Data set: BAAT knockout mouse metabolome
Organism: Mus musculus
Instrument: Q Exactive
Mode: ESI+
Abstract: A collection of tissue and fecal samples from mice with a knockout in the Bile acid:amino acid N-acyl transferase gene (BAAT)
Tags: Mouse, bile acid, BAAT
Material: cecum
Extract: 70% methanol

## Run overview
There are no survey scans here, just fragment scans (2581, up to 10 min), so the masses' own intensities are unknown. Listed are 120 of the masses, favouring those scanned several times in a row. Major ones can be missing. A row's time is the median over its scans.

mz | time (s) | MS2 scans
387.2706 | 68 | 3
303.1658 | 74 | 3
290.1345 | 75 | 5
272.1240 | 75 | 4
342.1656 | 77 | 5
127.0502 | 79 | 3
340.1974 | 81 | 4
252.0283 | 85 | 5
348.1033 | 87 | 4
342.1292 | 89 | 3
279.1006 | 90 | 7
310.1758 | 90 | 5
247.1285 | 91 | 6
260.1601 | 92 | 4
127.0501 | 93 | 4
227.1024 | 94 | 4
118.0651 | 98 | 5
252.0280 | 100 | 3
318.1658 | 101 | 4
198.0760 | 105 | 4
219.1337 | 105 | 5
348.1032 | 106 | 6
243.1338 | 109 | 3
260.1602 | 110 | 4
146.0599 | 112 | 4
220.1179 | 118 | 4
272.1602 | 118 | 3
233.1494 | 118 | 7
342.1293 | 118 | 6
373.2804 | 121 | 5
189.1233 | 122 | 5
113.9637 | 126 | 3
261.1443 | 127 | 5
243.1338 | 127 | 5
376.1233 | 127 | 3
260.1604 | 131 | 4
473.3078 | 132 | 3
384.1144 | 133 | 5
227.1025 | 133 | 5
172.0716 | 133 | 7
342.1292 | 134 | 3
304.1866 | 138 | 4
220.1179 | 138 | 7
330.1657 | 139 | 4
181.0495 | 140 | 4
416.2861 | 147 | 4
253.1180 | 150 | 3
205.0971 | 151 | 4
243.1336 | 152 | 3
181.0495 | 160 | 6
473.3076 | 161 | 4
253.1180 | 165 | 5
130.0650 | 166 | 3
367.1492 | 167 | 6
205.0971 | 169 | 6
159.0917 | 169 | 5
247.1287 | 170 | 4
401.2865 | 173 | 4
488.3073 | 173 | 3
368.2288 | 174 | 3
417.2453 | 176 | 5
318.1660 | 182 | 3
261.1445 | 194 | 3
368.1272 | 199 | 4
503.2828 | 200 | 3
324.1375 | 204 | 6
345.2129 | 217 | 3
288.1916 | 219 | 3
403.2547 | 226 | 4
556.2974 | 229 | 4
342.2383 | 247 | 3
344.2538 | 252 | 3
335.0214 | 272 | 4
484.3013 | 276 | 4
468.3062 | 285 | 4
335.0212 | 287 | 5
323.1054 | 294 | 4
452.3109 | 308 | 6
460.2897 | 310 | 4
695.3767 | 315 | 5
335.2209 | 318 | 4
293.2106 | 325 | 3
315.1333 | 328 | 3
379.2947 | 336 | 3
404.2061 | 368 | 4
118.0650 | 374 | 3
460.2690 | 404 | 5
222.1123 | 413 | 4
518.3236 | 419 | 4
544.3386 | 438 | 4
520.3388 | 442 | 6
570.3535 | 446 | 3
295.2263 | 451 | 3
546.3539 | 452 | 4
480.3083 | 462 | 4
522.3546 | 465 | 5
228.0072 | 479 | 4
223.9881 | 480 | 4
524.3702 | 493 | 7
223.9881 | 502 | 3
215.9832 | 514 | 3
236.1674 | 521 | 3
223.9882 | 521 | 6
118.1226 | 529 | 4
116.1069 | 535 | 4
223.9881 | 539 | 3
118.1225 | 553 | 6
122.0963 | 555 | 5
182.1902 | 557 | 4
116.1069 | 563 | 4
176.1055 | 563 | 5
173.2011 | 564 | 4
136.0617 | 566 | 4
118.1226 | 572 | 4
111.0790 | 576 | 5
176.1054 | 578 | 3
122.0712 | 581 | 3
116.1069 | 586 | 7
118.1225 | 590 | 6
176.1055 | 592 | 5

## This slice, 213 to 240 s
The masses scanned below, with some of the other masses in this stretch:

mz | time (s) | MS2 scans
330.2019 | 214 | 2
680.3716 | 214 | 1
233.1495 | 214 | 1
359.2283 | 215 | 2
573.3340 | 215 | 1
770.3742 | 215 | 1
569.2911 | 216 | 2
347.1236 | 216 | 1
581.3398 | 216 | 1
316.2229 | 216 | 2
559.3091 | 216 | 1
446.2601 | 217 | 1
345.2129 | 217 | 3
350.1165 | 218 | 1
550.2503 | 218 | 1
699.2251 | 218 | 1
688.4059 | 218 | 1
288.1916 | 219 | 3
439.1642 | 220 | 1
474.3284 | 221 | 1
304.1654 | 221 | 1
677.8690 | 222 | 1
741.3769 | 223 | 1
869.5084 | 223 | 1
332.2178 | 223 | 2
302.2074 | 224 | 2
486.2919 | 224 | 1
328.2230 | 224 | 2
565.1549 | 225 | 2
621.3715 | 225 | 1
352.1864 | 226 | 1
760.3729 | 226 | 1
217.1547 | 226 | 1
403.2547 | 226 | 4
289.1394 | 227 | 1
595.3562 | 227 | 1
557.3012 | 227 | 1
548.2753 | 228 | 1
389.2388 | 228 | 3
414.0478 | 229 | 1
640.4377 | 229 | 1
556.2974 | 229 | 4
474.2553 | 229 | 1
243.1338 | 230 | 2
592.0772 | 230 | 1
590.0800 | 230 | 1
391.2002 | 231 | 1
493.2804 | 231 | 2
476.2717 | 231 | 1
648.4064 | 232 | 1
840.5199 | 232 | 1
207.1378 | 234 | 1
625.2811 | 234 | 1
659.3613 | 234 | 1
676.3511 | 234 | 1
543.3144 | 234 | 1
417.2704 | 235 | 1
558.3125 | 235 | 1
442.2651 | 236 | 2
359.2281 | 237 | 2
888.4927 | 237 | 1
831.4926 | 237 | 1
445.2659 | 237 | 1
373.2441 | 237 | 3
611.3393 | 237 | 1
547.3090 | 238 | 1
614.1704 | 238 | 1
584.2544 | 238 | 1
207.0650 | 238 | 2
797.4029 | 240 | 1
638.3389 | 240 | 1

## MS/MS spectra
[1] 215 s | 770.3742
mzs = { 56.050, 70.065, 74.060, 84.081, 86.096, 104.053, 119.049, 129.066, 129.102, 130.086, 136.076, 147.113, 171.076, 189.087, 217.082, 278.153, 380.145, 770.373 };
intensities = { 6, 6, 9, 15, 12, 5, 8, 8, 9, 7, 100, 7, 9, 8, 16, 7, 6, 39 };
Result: Likely formula C34H55N7O11S ([M+H]+, ion C34H56N7O11S+). Estimated probability 0.90. Likely class: Polypeptides.
Peak assignments: m/z 770.373 C34H56N7O11S+ precursor | m/z 217.082 C8H13N2O5+ | m/z 189.087 C7H13N2O4+ | m/z 171.076 C7H11N2O3+ | m/z 147.113 C6H15N2O2+ | m/z 136.076 C8H10NO+ | m/z 130.086 C6H12NO2+ | m/z 129.102 C6H13N2O+ | m/z 129.066 C5H9N2O2+ | m/z 119.049 C8H7O+ | m/z 104.053 C4H10NS+ | m/z 86.096 C5H12N+ | m/z 84.081 C5H10N+ | m/z 74.060 C3H8NO+ | m/z 70.065 C4H8N+ | m/z 56.050 C3H6N+

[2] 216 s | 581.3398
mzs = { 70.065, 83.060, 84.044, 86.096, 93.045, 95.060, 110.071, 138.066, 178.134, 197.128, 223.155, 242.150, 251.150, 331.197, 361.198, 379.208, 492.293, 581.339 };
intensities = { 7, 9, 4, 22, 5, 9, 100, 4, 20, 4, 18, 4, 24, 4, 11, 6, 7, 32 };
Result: Likely formula C26H44N8O7 ([M+H]+, ion C26H45N8O7+). Estimated probability 0.93. Likely class: Polypeptides.
Possible structures for C26H44N8O7 [M+H]+ (probability): CC(C)CC(NC(=O)C(N)Cc1cnc[nH]1)C(=O)NC(CCC(N)=O)C(=O)NC(CC(C)C)C(=O)NC(C)C(=O)O (in silico) (0.08) | CC(C)CC(N)C(=O)NC(Cc1cnc[nH]1)C(=O)NC(CCC(N)=O)C(=O)NC(CC(C)C)C(=O)NC(C)C(=O)O (in silico) (0.04) | other (0.88)
Peak assignments: m/z 581.339 C26H45N8O7+ precursor | m/z 492.293 C23H38N7O5+ (loss of C3H7NO2) | m/z 379.208 C17H27N6O4+ | m/z 251.150 C12H19N4O2+ | m/z 223.155 C11H19N4O+ | m/z 178.134 C10H16N3+ | m/z 110.071 C5H8N3+ | m/z 95.060 C5H7N2+ | m/z 93.045 C5H5N2+ | m/z 86.096 C5H12N+ | m/z 84.044 C4H6NO+ | m/z 83.060 C4H7N2+ | m/z 70.065 C4H8N+

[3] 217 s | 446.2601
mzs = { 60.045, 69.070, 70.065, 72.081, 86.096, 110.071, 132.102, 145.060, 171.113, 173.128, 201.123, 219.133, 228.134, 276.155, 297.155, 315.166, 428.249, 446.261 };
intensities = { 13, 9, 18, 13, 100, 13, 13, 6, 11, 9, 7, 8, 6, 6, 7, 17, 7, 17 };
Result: Likely formula C19H35N5O7 ([M+H]+, ion C19H36N5O7+). Estimated probability 0.98.
Peak assignments: m/z 446.261 C19H36N5O7+ precursor | m/z 428.249 C19H34N5O6+ (loss of H2O) | m/z 315.166 C13H23N4O5+ | m/z 297.155 C13H21N4O4+ | m/z 276.155 C11H22N3O5+ | m/z 228.134 C10H18N3O3+ | m/z 219.133 C9H19N2O4+ | m/z 201.123 C9H17N2O3+ | m/z 173.128 C8H17N2O2+ | m/z 171.113 C8H15N2O2+ | m/z 145.060 C5H9N2O3+ | m/z 132.102 C6H14NO2+ | m/z 110.071 C5H8N3+ | m/z 86.096 C5H12N+ | m/z 72.081 C4H10N+ | m/z 70.065 C4H8N+ | m/z 69.070 C5H9+ | m/z 60.045 C2H6NO+

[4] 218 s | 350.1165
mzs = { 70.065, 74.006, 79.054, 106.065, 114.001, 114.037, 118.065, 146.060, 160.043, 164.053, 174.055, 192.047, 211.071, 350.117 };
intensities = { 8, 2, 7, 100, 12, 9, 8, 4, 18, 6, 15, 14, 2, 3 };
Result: [M+H]+ of Ampicillin (C16H19N3O4S); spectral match. CC1(C)SC2C(NC(=O)C(N)c3ccccc3)C(=O)N2C1C(=O)O.
Peak assignments: m/z 350.117 C16H20N3O4S+ precursor | m/z 211.071 C9H11N2O4+ | m/z 192.047 C10H10NOS+ | m/z 174.055 C10H8NO2+ | m/z 164.053 C9H10NS+ | m/z 160.043 C6H10NO2S+ | m/z 146.060 C9H8NO+ | m/z 118.065 C8H8N+ | m/z 114.037 C5H8NS+ | m/z 114.001 C4H4NOS+ | m/z 106.065 C7H8N+ | m/z 79.054 C6H7+ | m/z 70.065 C4H8N+

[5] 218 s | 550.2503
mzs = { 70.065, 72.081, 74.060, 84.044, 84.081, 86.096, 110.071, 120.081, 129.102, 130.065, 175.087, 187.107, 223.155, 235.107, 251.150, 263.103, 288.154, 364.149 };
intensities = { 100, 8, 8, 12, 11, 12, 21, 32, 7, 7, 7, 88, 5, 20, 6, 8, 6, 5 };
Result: Likely formula C25H35N5O9 ([M+H]+, ion C25H36N5O9+). Estimated probability 0.92.
Possible structures for C25H35N5O9 [M+H]+ (probability): CC(NC(=O)C1CCCN1C(=O)C(NC(=O)C(Cc1ccccc1)NC(=O)C(N)CC(=O)O)C(C)O)C(=O)O (in silico) (0.19) | other (0.81)
Peak assignments: m/z 364.149 C17H22N3O6+ | m/z 288.154 C12H22N3O5+ | m/z 263.103 C13H15N2O4+ | m/z 235.107 C12H15N2O3+ | m/z 223.155 C11H19N4O+ | m/z 187.107 C8H15N2O3+ | m/z 175.087 C10H11N2O+ | m/z 130.065 C9H8N+ | m/z 129.102 C6H13N2O+ | m/z 120.081 C8H10N+ | m/z 110.071 C5H8N3+ | m/z 86.096 C5H12N+ | m/z 84.081 C5H10N+ | m/z 84.044 C4H6NO+ | m/z 74.060 C3H8NO+ | m/z 72.081 C4H10N+ | m/z 70.065 C4H8N+

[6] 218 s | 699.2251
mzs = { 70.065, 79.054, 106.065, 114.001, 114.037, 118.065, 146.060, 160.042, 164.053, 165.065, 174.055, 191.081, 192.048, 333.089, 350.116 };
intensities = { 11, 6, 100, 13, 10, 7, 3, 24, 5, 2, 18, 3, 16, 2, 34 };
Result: Appears at about the same time as scan 4, and together they fit one molecule, C16H19N3O4S, as [M+H]+ there and [2M+H]+ here. So this ion is probably C32H39N6O8S2+.
Peak assignments: m/z 192.048 C10H10NOS+ | m/z 174.055 C10H8NO2+ | m/z 164.053 C9H10NS+ | m/z 160.042 C6H10NO2S+ | m/z 118.065 C8H8N+ | m/z 114.037 C5H8NS+ | m/z 114.001 C4H4NOS+ | m/z 106.065 C7H8N+ | m/z 79.054 C6H7+ | m/z 70.065 C4H8N+

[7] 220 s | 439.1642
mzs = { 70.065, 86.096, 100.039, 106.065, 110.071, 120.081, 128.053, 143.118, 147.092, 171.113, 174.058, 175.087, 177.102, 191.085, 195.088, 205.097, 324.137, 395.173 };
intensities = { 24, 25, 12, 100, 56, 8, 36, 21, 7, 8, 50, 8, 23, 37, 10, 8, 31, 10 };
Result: Likely formula C19H26N4O6S ([M+H]+, ion C19H27N4O6S+). Estimated probability 0.90.
Peak assignments: m/z 324.137 C15H22N3O3S+ | m/z 205.097 C11H13N2O2+ | m/z 195.088 C8H11N4O2+ | m/z 177.102 C10H13N2O+ | m/z 175.087 C10H11N2O+ | m/z 174.058 C7H12NO2S+ | m/z 171.113 C8H15N2O2+ | m/z 147.092 C9H11N2+ | m/z 143.118 C7H15N2O+ | m/z 128.053 C6H10NS+ | m/z 120.081 C8H10N+ | m/z 110.071 C5H8N3+ | m/z 106.065 C7H8N+ | m/z 100.039 C4H6NO2+ | m/z 86.096 C5H12N+ | m/z 70.065 C4H8N+

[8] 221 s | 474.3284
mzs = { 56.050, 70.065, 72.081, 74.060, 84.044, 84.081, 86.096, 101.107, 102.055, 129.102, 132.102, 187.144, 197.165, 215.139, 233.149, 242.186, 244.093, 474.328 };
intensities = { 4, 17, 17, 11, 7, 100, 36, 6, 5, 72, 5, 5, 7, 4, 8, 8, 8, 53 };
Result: Likely formula C22H43N5O6 ([M+H]+, ion C22H44N5O6+). Estimated probability 0.97.
Peak assignments: m/z 474.328 C22H44N5O6+ precursor | m/z 244.093 C9H14N3O5+ | m/z 242.186 C12H24N3O2+ | m/z 233.149 C10H21N2O4+ | m/z 197.165 C11H21N2O+ | m/z 187.144 C9H19N2O2+ | m/z 132.102 C6H14NO2+ | m/z 129.102 C6H13N2O+ | m/z 102.055 C4H8NO2+ | m/z 101.107 C5H13N2+ | m/z 86.096 C5H12N+ | m/z 84.081 C5H10N+ | m/z 84.044 C4H6NO+ | m/z 74.060 C3H8NO+ | m/z 72.081 C4H10N+ | m/z 70.065 C4H8N+ | m/z 56.050 C3H6N+

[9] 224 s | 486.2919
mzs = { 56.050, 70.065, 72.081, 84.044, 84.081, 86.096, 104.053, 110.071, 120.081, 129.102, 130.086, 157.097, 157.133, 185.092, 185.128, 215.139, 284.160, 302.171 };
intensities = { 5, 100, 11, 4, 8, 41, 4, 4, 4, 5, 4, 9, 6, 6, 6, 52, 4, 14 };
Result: Likely formula C22H39N5O7 ([M+H]+, ion C22H40N5O7+). Estimated probability 0.96.
Possible structures for C22H39N5O7 [M+H]+ (probability): CC(C)CC(NC(=O)C(C)N)C(=O)NC(CO)C(=O)N1CCCC1C(=O)NC(C(=O)O)C(C)C (in silico) (0.06) | CC(C)CC(N)C(=O)NC(C)C(=O)NC(CO)C(=O)N1CCCC1C(=O)NC(C(=O)O)C(C)C (in silico) (0.06) | other (0.88)
Peak assignments: m/z 302.171 C13H24N3O5+ | m/z 284.160 C13H22N3O4+ | m/z 215.139 C10H19N2O3+ | m/z 185.128 C9H17N2O2+ | m/z 185.092 C8H13N2O3+ | m/z 157.133 C8H17N2O+ | m/z 157.097 C7H13N2O2+ | m/z 130.086 C6H12NO2+ | m/z 129.102 C6H13N2O+ | m/z 110.071 C5H8N3+ | m/z 86.096 C5H12N+ | m/z 84.081 C5H10N+ | m/z 84.044 C4H6NO+ | m/z 72.081 C4H10N+ | m/z 70.065 C4H8N+ | m/z 56.050 C3H6N+

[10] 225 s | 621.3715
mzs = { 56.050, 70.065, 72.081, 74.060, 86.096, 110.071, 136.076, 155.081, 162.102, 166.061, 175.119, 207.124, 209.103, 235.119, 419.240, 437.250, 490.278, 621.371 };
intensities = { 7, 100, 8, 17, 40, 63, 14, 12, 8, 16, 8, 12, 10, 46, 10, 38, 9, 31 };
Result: Likely formula C29H48N8O7 ([M+H]+, ion C29H49N8O7+). Estimated probability 0.88.
Peak assignments: m/z 621.371 C29H49N8O7+ precursor | m/z 437.250 C20H33N6O5+ | m/z 419.240 C20H31N6O4+ | m/z 235.119 C11H15N4O2+ | m/z 209.103 C9H13N4O2+ | m/z 207.124 C10H15N4O+ | m/z 175.119 C6H15N4O2+ | m/z 166.061 C7H8N3O2+ | m/z 162.102 C9H12N3+ | m/z 155.081 C7H11N2O2+ | m/z 136.076 C8H10NO+ | m/z 110.071 C5H8N3+ | m/z 86.096 C5H12N+ | m/z 74.060 C3H8NO+ | m/z 72.081 C4H10N+ | m/z 70.065 C4H8N+ | m/z 56.050 C3H6N+

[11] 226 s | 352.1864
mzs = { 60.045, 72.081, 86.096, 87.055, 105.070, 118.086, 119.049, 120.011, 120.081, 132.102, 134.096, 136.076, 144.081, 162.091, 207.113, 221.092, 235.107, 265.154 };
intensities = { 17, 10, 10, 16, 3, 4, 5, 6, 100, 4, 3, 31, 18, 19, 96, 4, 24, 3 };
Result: Likely formula C17H25N3O5 ([M+H]+, ion C17H26N3O5+). Estimated probability 0.96.
Peak assignments: m/z 235.107 C12H15N2O3+ | m/z 221.092 C11H13N2O3+ | m/z 207.113 C11H15N2O2+ | m/z 162.091 C10H12NO+ | m/z 144.081 C10H10N+ | m/z 136.076 C8H10NO+ | m/z 120.081 C8H10N+ | m/z 119.049 C8H7O+ | m/z 118.086 C5H12NO2+ | m/z 87.055 C3H7N2O+ | m/z 86.096 C5H12N+ | m/z 72.081 C4H10N+ | m/z 60.045 C2H6NO+

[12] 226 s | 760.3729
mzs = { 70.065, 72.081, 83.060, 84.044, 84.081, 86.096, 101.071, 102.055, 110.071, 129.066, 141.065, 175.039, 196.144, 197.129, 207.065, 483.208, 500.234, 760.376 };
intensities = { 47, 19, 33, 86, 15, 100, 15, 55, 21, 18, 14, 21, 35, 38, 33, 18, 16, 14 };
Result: Likely formula C32H53N7O14 ([M+H]+, ion C32H54N7O14+). Estimated probability 0.93.
Peak assignments: m/z 760.376 C32H54N7O14+ precursor | m/z 207.065 C11H11O4+ | m/z 197.129 C10H17N2O2+ | m/z 196.144 C10H18N3O+ | m/z 175.039 C10H7O3+ | m/z 141.065 C6H9N2O2+ | m/z 129.066 C5H9N2O2+ | m/z 110.071 C5H8N3+ | m/z 102.055 C4H8NO2+ | m/z 101.071 C4H9N2O+ | m/z 86.096 C5H12N+ | m/z 84.081 C5H10N+ | m/z 84.044 C4H6NO+ | m/z 83.060 C4H7N2+ | m/z 72.081 C4H10N+ | m/z 70.065 C4H8N+

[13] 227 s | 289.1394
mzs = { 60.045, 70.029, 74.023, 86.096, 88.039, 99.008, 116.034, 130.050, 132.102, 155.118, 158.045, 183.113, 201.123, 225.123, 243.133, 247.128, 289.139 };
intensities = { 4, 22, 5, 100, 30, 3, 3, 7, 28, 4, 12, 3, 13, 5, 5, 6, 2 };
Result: Likely formula C12H20N2O6 ([M+H]+, ion C12H21N2O6+). Estimated probability 0.99. Likely class: Carboxylic acids and derivatives.
Peak assignments: m/z 289.139 C12H21N2O6+ precursor | m/z 247.128 C10H19N2O5+ (loss of C2H2O) | m/z 243.133 C11H19N2O4+ (loss of CH2O2) | m/z 225.123 C11H17N2O3+ (loss of CH2O2 + H2O) | m/z 201.123 C9H17N2O3+ (loss of C3H4O3) | m/z 158.045 C6H8NO4+ | m/z 155.118 C8H15N2O+ | m/z 132.102 C6H14NO2+ | m/z 130.050 C5H8NO3+ | m/z 88.039 C3H6NO2+ | m/z 86.096 C5H12N+ | m/z 74.023 C2H4NO2+ | m/z 70.029 C3H4NO+ | m/z 60.045 C2H6NO+

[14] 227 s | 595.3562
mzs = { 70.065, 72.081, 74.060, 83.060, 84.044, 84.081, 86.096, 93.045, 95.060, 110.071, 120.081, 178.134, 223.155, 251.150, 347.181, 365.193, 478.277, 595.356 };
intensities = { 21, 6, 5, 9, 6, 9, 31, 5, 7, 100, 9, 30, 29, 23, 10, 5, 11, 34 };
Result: Tentative composition C27H47N8O7+. Estimated probability 0.54.
Peak assignments: m/z 595.356 C27H47N8O7+ precursor | m/z 478.277 C22H36N7O5+ | m/z 365.193 C16H25N6O4+ | m/z 251.150 C12H19N4O2+ | m/z 223.155 C11H19N4O+ | m/z 178.134 C10H16N3+ | m/z 120.081 C8H10N+ | m/z 110.071 C5H8N3+ | m/z 95.060 C5H7N2+ | m/z 93.045 C5H5N2+ | m/z 86.096 C5H12N+ | m/z 84.081 C5H10N+ | m/z 84.044 C4H6NO+ | m/z 83.060 C4H7N2+ | m/z 74.060 C3H8NO+ | m/z 72.081 C4H10N+ | m/z 70.065 C4H8N+

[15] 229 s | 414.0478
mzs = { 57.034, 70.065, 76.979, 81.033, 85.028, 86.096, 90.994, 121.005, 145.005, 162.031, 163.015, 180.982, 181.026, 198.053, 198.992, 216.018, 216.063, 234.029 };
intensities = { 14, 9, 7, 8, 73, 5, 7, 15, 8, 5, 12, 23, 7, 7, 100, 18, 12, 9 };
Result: Composition C12H23Cl3NO8+; not identified further. Estimated probability 1.00. Likely class: Organooxygen compounds.
Peak assignments: m/z 234.029 C6H14Cl2NO4+ | m/z 216.063 C6H15ClNO5+ | m/z 216.018 C6H12Cl2NO3+ | m/z 198.992 C6H9Cl2O3+ | m/z 198.053 C6H13ClNO4+ | m/z 181.026 C6H10ClO4+ | m/z 180.982 C6H7Cl2O2+ | m/z 163.015 C6H8ClO3+ | m/z 162.031 C6H9ClNO2+ | m/z 145.005 C6H6ClO2+ | m/z 121.005 C4H6ClO2+ | m/z 90.994 C3H4ClO+ | m/z 85.028 C4H5O2+ | m/z 81.033 C5H5O+ | m/z 76.979 C2H2ClO+ | m/z 57.034 C3H5O+

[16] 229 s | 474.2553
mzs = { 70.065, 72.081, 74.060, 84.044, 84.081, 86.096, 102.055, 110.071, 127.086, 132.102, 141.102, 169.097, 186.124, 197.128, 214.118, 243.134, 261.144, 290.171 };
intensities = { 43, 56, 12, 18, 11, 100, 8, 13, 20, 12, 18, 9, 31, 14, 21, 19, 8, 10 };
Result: Likely formula C20H35N5O8 ([M+H]+, ion C20H36N5O8+). A better scan would help confirm this. Estimated probability 0.70.
Peak assignments: m/z 290.171 C12H24N3O5+ | m/z 261.144 C11H21N2O5+ | m/z 243.134 C11H19N2O4+ | m/z 214.118 C9H16N3O3+ | m/z 197.128 C10H17N2O2+ | m/z 186.124 C8H16N3O2+ | m/z 169.097 C8H13N2O2+ | m/z 141.102 C7H13N2O+ | m/z 132.102 C6H14NO2+ | m/z 127.086 C6H11N2O+ | m/z 110.071 C5H8N3+ | m/z 102.055 C4H8NO2+ | m/z 86.096 C5H12N+ | m/z 84.081 C5H10N+ | m/z 84.044 C4H6NO+ | m/z 74.060 C3H8NO+ | m/z 72.081 C4H10N+ | m/z 70.065 C4H8N+

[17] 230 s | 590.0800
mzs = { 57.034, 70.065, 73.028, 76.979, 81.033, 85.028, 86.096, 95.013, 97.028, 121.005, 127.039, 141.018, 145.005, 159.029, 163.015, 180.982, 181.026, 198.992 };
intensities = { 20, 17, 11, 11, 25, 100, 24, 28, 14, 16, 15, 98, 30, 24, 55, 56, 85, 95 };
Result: Composition C18H31Cl3NO14+; not identified further. Estimated probability 0.99.
Peak assignments: m/z 198.992 C6H9Cl2O3+ | m/z 181.026 C6H10ClO4+ | m/z 180.982 C6H7Cl2O2+ | m/z 163.015 C6H8ClO3+ | m/z 159.029 C6H7O5+ | m/z 145.005 C6H6ClO2+ | m/z 141.018 C6H5O4+ | m/z 127.039 C6H7O3+ | m/z 121.005 C4H6ClO2+ | m/z 97.028 C5H5O2+ | m/z 95.013 C5H3O2+ | m/z 85.028 C4H5O2+ | m/z 81.033 C5H5O+ | m/z 76.979 C2H2ClO+ | m/z 73.028 C3H5O2+ | m/z 57.034 C3H5O+

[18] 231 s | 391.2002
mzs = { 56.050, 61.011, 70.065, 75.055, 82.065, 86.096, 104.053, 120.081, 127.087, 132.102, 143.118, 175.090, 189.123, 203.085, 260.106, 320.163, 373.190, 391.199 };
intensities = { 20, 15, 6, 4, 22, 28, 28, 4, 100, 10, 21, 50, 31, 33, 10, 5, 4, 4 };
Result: Likely formula C16H30N4O5S ([M+H]+, ion C16H31N4O5S+). Estimated probability 0.99. Likely class: Polypeptides.
Peak assignments: m/z 391.199 C16H31N4O5S+ precursor | m/z 320.163 C13H26N3O4S+ (loss of C3H5NO) | m/z 260.106 C10H18N3O3S+ | m/z 189.123 C8H17N2O3+ | m/z 175.090 C7H15N2OS+ | m/z 143.118 C7H15N2O+ | m/z 132.102 C6H14NO2+ | m/z 127.087 C6H11N2O+ | m/z 104.053 C4H10NS+ | m/z 86.096 C5H12N+ | m/z 82.065 C5H8N+ | m/z 75.055 C2H7N2O+ | m/z 70.065 C4H8N+ | m/z 61.011 C2H5S+ | m/z 56.050 C3H6N+

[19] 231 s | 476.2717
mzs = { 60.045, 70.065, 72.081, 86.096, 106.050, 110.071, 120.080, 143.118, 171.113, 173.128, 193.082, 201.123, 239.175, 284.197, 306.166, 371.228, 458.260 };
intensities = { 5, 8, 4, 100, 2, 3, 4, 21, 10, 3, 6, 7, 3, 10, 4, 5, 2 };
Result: Likely formula C20H37N5O8 ([M+H]+, ion C20H38N5O8+). Estimated probability 0.98.
Peak assignments: m/z 371.228 C17H31N4O5+ | m/z 284.197 C14H26N3O3+ | m/z 201.123 C9H17N2O3+ | m/z 193.082 C6H13N2O5+ | m/z 171.113 C8H15N2O2+ | m/z 143.118 C7H15N2O+ | m/z 120.080 C8H10N+ | m/z 86.096 C5H12N+ | m/z 70.065 C4H8N+ | m/z 60.045 C2H6NO+

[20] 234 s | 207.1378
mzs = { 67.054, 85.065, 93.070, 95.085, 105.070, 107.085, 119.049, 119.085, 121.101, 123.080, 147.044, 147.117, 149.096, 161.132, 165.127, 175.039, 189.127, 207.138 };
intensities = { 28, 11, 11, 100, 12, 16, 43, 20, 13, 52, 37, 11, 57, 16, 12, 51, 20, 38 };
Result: Composition C13H19O2+; not identified further. Estimated probability 0.92.
Peak assignments: m/z 207.138 C13H19O2+ precursor | m/z 189.127 C13H17O+ (loss of H2O) | m/z 165.127 C11H17O+ (loss of C2H2O) | m/z 161.132 C12H17+ (loss of CH2O2) | m/z 149.096 C10H13O+ (loss of C3H6O) | m/z 147.117 C11H15+ (loss of C2H4O2) | m/z 123.080 C8H11O+ (loss of C5H8O) | m/z 121.101 C9H13+ (loss of C4H6O2) | m/z 119.085 C9H11+ (loss of C4H8O2) | m/z 119.049 C8H7O+ (loss of C5H12O) | m/z 107.085 C8H11+ | m/z 105.070 C8H9+ | m/z 95.085 C7H11+ | m/z 93.070 C7H9+ | m/z 85.065 C5H9O+ | m/z 67.054 C5H7+

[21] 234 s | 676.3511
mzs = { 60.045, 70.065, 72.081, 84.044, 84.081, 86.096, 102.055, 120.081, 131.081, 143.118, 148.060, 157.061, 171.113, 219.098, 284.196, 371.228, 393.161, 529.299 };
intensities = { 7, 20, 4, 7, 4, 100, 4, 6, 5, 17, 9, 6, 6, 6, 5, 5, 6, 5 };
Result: Tentative composition C28H50N7O12+. This ion alone may not settle the call. Estimated probability 0.73.
Peak assignments: m/z 393.161 C14H25N4O9+ | m/z 284.196 C14H26N3O3+ | m/z 171.113 C8H15N2O2+ | m/z 157.061 C6H9N2O3+ | m/z 148.060 C5H10NO4+ | m/z 143.118 C7H15N2O+ | m/z 131.081 C5H11N2O2+ | m/z 120.081 C8H10N+ | m/z 86.096 C5H12N+ | m/z 84.081 C5H10N+ | m/z 84.044 C4H6NO+ | m/z 72.081 C4H10N+ | m/z 70.065 C4H8N+ | m/z 60.045 C2H6NO+

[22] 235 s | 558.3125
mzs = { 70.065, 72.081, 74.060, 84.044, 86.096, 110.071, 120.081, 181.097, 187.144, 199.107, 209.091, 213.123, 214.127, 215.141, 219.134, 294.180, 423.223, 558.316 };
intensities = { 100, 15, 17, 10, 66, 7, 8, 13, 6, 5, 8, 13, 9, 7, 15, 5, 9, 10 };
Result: Likely formula C25H43N5O9 ([M+H]+, ion C25H44N5O9+). Estimated probability 0.97.
Possible structures for C25H43N5O9 [M+H]+ (probability): CCC(C)C(NC(=O)C1CCCN1C(=O)C(N)CCC(=O)O)C(=O)NC(C(=O)NC(C(=O)O)C(C)C)C(C)O (in silico) (0.11) | other (0.89)
Peak assignments: m/z 558.316 C25H44N5O9+ precursor | m/z 423.223 C20H31N4O6+ | m/z 294.180 C15H24N3O3+ | m/z 219.134 C9H19N2O4+ | m/z 213.123 C10H17N2O3+ | m/z 209.091 C10H13N2O3+ | m/z 199.107 C9H15N2O3+ | m/z 187.144 C9H19N2O2+ | m/z 181.097 C9H13N2O2+ | m/z 120.081 C8H10N+ | m/z 110.071 C5H8N3+ | m/z 86.096 C5H12N+ | m/z 84.044 C4H6NO+ | m/z 74.060 C3H8NO+ | m/z 72.081 C4H10N+ | m/z 70.065 C4H8N+

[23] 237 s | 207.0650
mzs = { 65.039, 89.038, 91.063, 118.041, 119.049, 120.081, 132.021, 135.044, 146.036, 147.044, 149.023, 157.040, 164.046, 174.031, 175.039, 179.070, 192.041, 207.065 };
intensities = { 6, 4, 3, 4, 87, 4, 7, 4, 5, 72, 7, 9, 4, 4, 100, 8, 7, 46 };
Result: Composition C11H11O4+; not identified further. Estimated probability 1.00.
Peak assignments: m/z 207.065 C11H11O4+ precursor | m/z 179.070 C10H11O3+ (loss of CO) | m/z 175.039 C10H7O3+ (loss of CH4O) | m/z 149.023 C8H5O3+ (loss of C3H6O) | m/z 147.044 C9H7O2+ (loss of C2H4O2) | m/z 135.044 C8H7O2+ (loss of C3H4O2) | m/z 119.049 C8H7O+ (loss of C3H4O3) | m/z 65.039 C5H5+

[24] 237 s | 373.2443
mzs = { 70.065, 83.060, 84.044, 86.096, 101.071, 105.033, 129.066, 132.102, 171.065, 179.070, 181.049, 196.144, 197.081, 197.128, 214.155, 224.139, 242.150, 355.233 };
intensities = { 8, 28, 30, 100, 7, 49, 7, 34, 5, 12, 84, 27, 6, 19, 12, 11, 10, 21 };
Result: Likely formula C17H32N4O5 ([M+H]+, ion C17H33N4O5+). Estimated probability 0.99.
Peak assignments: m/z 355.233 C17H31N4O4+ (loss of H2O) | m/z 242.150 C11H20N3O3+ | m/z 224.139 C11H18N3O2+ | m/z 214.155 C10H20N3O2+ | m/z 197.128 C10H17N2O2+ | m/z 197.081 C10H13O4+ | m/z 196.144 C10H18N3O+ | m/z 181.049 C9H9O4+ | m/z 179.070 C10H11O3+ | m/z 171.065 C8H11O4+ | m/z 132.102 C6H14NO2+ | m/z 129.066 C5H9N2O2+ | m/z 105.033 C7H5O+ | m/z 101.071 C4H9N2O+ | m/z 86.096 C5H12N+ | m/z 84.044 C4H6NO+ | m/z 83.060 C4H7N2+ | m/z 70.065 C4H8N+

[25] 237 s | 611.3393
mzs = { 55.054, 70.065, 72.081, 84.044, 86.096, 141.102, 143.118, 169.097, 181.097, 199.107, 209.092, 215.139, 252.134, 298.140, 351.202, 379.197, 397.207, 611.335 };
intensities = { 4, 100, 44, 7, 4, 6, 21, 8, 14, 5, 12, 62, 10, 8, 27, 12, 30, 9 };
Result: Likely formula C28H46N6O9 ([M+H]+, ion C28H47N6O9+). Estimated probability 0.92. Likely class: Polypeptides.
Possible structures for C28H46N6O9 [M+H]+ (probability): CC(NC(=O)C1CCCN1C(=O)C(N)CCC(=O)O)C(=O)NC(C(=O)N1CCCC1C(=O)NC(C(=O)O)C(C)C)C(C)C (in silico) (0.17) | other (0.83)
Peak assignments: m/z 611.335 C28H47N6O9+ precursor | m/z 397.207 C18H29N4O6+ | m/z 298.140 C13H20N3O5+ | m/z 252.134 C12H18N3O3+ | m/z 215.139 C10H19N2O3+ | m/z 209.092 C10H13N2O3+ | m/z 199.107 C9H15N2O3+ | m/z 181.097 C9H13N2O2+ | m/z 169.097 C8H13N2O2+ | m/z 143.118 C7H15N2O+ | m/z 141.102 C7H13N2O+ | m/z 86.096 C5H12N+ | m/z 84.044 C4H6NO+ | m/z 72.081 C4H10N+ | m/z 70.065 C4H8N+ | m/z 55.054 C4H7+

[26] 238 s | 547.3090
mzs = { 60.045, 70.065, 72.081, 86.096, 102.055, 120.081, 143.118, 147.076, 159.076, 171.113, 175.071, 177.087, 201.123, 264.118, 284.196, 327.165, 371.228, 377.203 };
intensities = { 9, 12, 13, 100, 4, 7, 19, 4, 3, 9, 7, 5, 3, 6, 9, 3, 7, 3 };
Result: By mass alone: 171.113 C8H15N2O2+, 143.118 C7H15N2O+, 120.081 C8H10N+, 86.096 C5H12N+, 72.081 C4H10N+, 70.065 C4H8N+, 60.045 C2H6NO+. Commonly read as 86.096 (leucine or isoleucine immonium), though other structures fit.

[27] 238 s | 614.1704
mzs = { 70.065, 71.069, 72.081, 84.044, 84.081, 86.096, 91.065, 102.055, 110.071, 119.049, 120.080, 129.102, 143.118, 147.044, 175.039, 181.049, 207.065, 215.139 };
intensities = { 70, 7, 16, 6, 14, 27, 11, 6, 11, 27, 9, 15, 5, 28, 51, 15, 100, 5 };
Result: Composition C26H32NO16+; not identified further. Estimated probability 0.94.
Peak assignments: m/z 207.065 C11H11O4+ | m/z 181.049 C9H9O4+ | m/z 175.039 C10H7O3+ | m/z 147.044 C9H7O2+ | m/z 119.049 C8H7O+

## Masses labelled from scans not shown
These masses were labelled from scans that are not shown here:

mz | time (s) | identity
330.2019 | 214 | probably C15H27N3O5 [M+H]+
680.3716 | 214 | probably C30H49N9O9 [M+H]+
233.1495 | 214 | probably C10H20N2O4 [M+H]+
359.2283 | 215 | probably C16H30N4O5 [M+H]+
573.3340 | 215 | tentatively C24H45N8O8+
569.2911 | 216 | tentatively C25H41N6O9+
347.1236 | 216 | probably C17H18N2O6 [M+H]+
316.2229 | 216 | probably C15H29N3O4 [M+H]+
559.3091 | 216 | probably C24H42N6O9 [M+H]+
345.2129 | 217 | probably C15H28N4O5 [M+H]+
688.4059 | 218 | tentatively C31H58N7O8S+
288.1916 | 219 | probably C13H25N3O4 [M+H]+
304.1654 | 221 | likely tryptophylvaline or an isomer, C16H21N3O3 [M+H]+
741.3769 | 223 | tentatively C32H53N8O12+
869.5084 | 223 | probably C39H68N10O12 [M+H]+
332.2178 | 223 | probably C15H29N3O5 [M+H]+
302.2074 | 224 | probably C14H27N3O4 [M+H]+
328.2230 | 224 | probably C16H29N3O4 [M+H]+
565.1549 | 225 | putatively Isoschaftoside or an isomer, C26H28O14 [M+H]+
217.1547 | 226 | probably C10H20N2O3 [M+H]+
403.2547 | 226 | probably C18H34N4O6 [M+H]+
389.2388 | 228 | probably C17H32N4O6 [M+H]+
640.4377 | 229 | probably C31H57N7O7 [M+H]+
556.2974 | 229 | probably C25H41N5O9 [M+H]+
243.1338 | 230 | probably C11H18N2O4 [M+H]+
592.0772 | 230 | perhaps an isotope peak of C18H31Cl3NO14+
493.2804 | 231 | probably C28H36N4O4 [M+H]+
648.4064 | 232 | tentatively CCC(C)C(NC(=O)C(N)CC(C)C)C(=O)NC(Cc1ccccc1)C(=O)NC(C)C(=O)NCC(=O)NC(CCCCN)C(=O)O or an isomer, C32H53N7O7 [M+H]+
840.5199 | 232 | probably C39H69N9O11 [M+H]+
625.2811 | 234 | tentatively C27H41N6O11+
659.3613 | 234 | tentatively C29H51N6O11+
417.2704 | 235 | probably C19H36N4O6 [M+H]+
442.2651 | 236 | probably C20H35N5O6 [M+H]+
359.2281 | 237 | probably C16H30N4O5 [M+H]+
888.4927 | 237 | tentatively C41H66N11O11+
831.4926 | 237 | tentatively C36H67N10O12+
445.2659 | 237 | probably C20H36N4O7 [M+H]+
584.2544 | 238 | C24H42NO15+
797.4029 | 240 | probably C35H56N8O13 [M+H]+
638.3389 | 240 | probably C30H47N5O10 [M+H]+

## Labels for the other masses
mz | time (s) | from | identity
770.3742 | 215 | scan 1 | probably C34H55N7O11S [M+H]+
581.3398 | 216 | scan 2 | probably C26H44N8O7 [M+H]+
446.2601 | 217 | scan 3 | probably C19H35N5O7 [M+H]+
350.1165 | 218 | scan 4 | putatively Ampicillin, C16H19N3O4S [M+H]+
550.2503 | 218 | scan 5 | probably C25H35N5O9 [M+H]+
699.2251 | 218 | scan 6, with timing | probably [2M+H]+ of the molecule that gives 350.1165 (putatively Ampicillin)
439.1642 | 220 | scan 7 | probably C19H26N4O6S [M+H]+
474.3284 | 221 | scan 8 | probably C22H43N5O6 [M+H]+
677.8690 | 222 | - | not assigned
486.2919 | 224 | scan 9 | probably C22H39N5O7 [M+H]+
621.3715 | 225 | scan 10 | probably C29H48N8O7 [M+H]+
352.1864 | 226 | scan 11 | probably C17H25N3O5 [M+H]+
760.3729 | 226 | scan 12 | probably C32H53N7O14 [M+H]+
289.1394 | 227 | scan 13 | probably C12H20N2O6 [M+H]+
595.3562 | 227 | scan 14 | tentatively C27H47N8O7+
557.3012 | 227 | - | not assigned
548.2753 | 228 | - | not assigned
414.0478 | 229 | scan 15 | C12H23Cl3NO8+
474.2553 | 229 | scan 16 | probably C20H35N5O8 [M+H]+
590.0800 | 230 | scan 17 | C18H31Cl3NO14+
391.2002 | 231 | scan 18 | probably C16H30N4O5S [M+H]+
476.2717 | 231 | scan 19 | probably C20H37N5O8 [M+H]+
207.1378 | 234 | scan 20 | C13H19O2+
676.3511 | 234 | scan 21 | tentatively C28H50N7O12+
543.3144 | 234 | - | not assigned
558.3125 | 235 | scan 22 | probably C25H43N5O9 [M+H]+
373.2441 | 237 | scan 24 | probably C17H32N4O5 [M+H]+
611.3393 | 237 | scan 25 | probably C28H46N6O9 [M+H]+
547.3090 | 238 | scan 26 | not assigned
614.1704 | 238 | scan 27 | C26H32NO16+
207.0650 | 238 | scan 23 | C11H11O4+

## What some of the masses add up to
- At 218 s, 2 masses probably come from one molecule, putatively Ampicillin (C16H19N3O4S): 350.1165 [M+H]+ and 699.2251 [2M+H]+.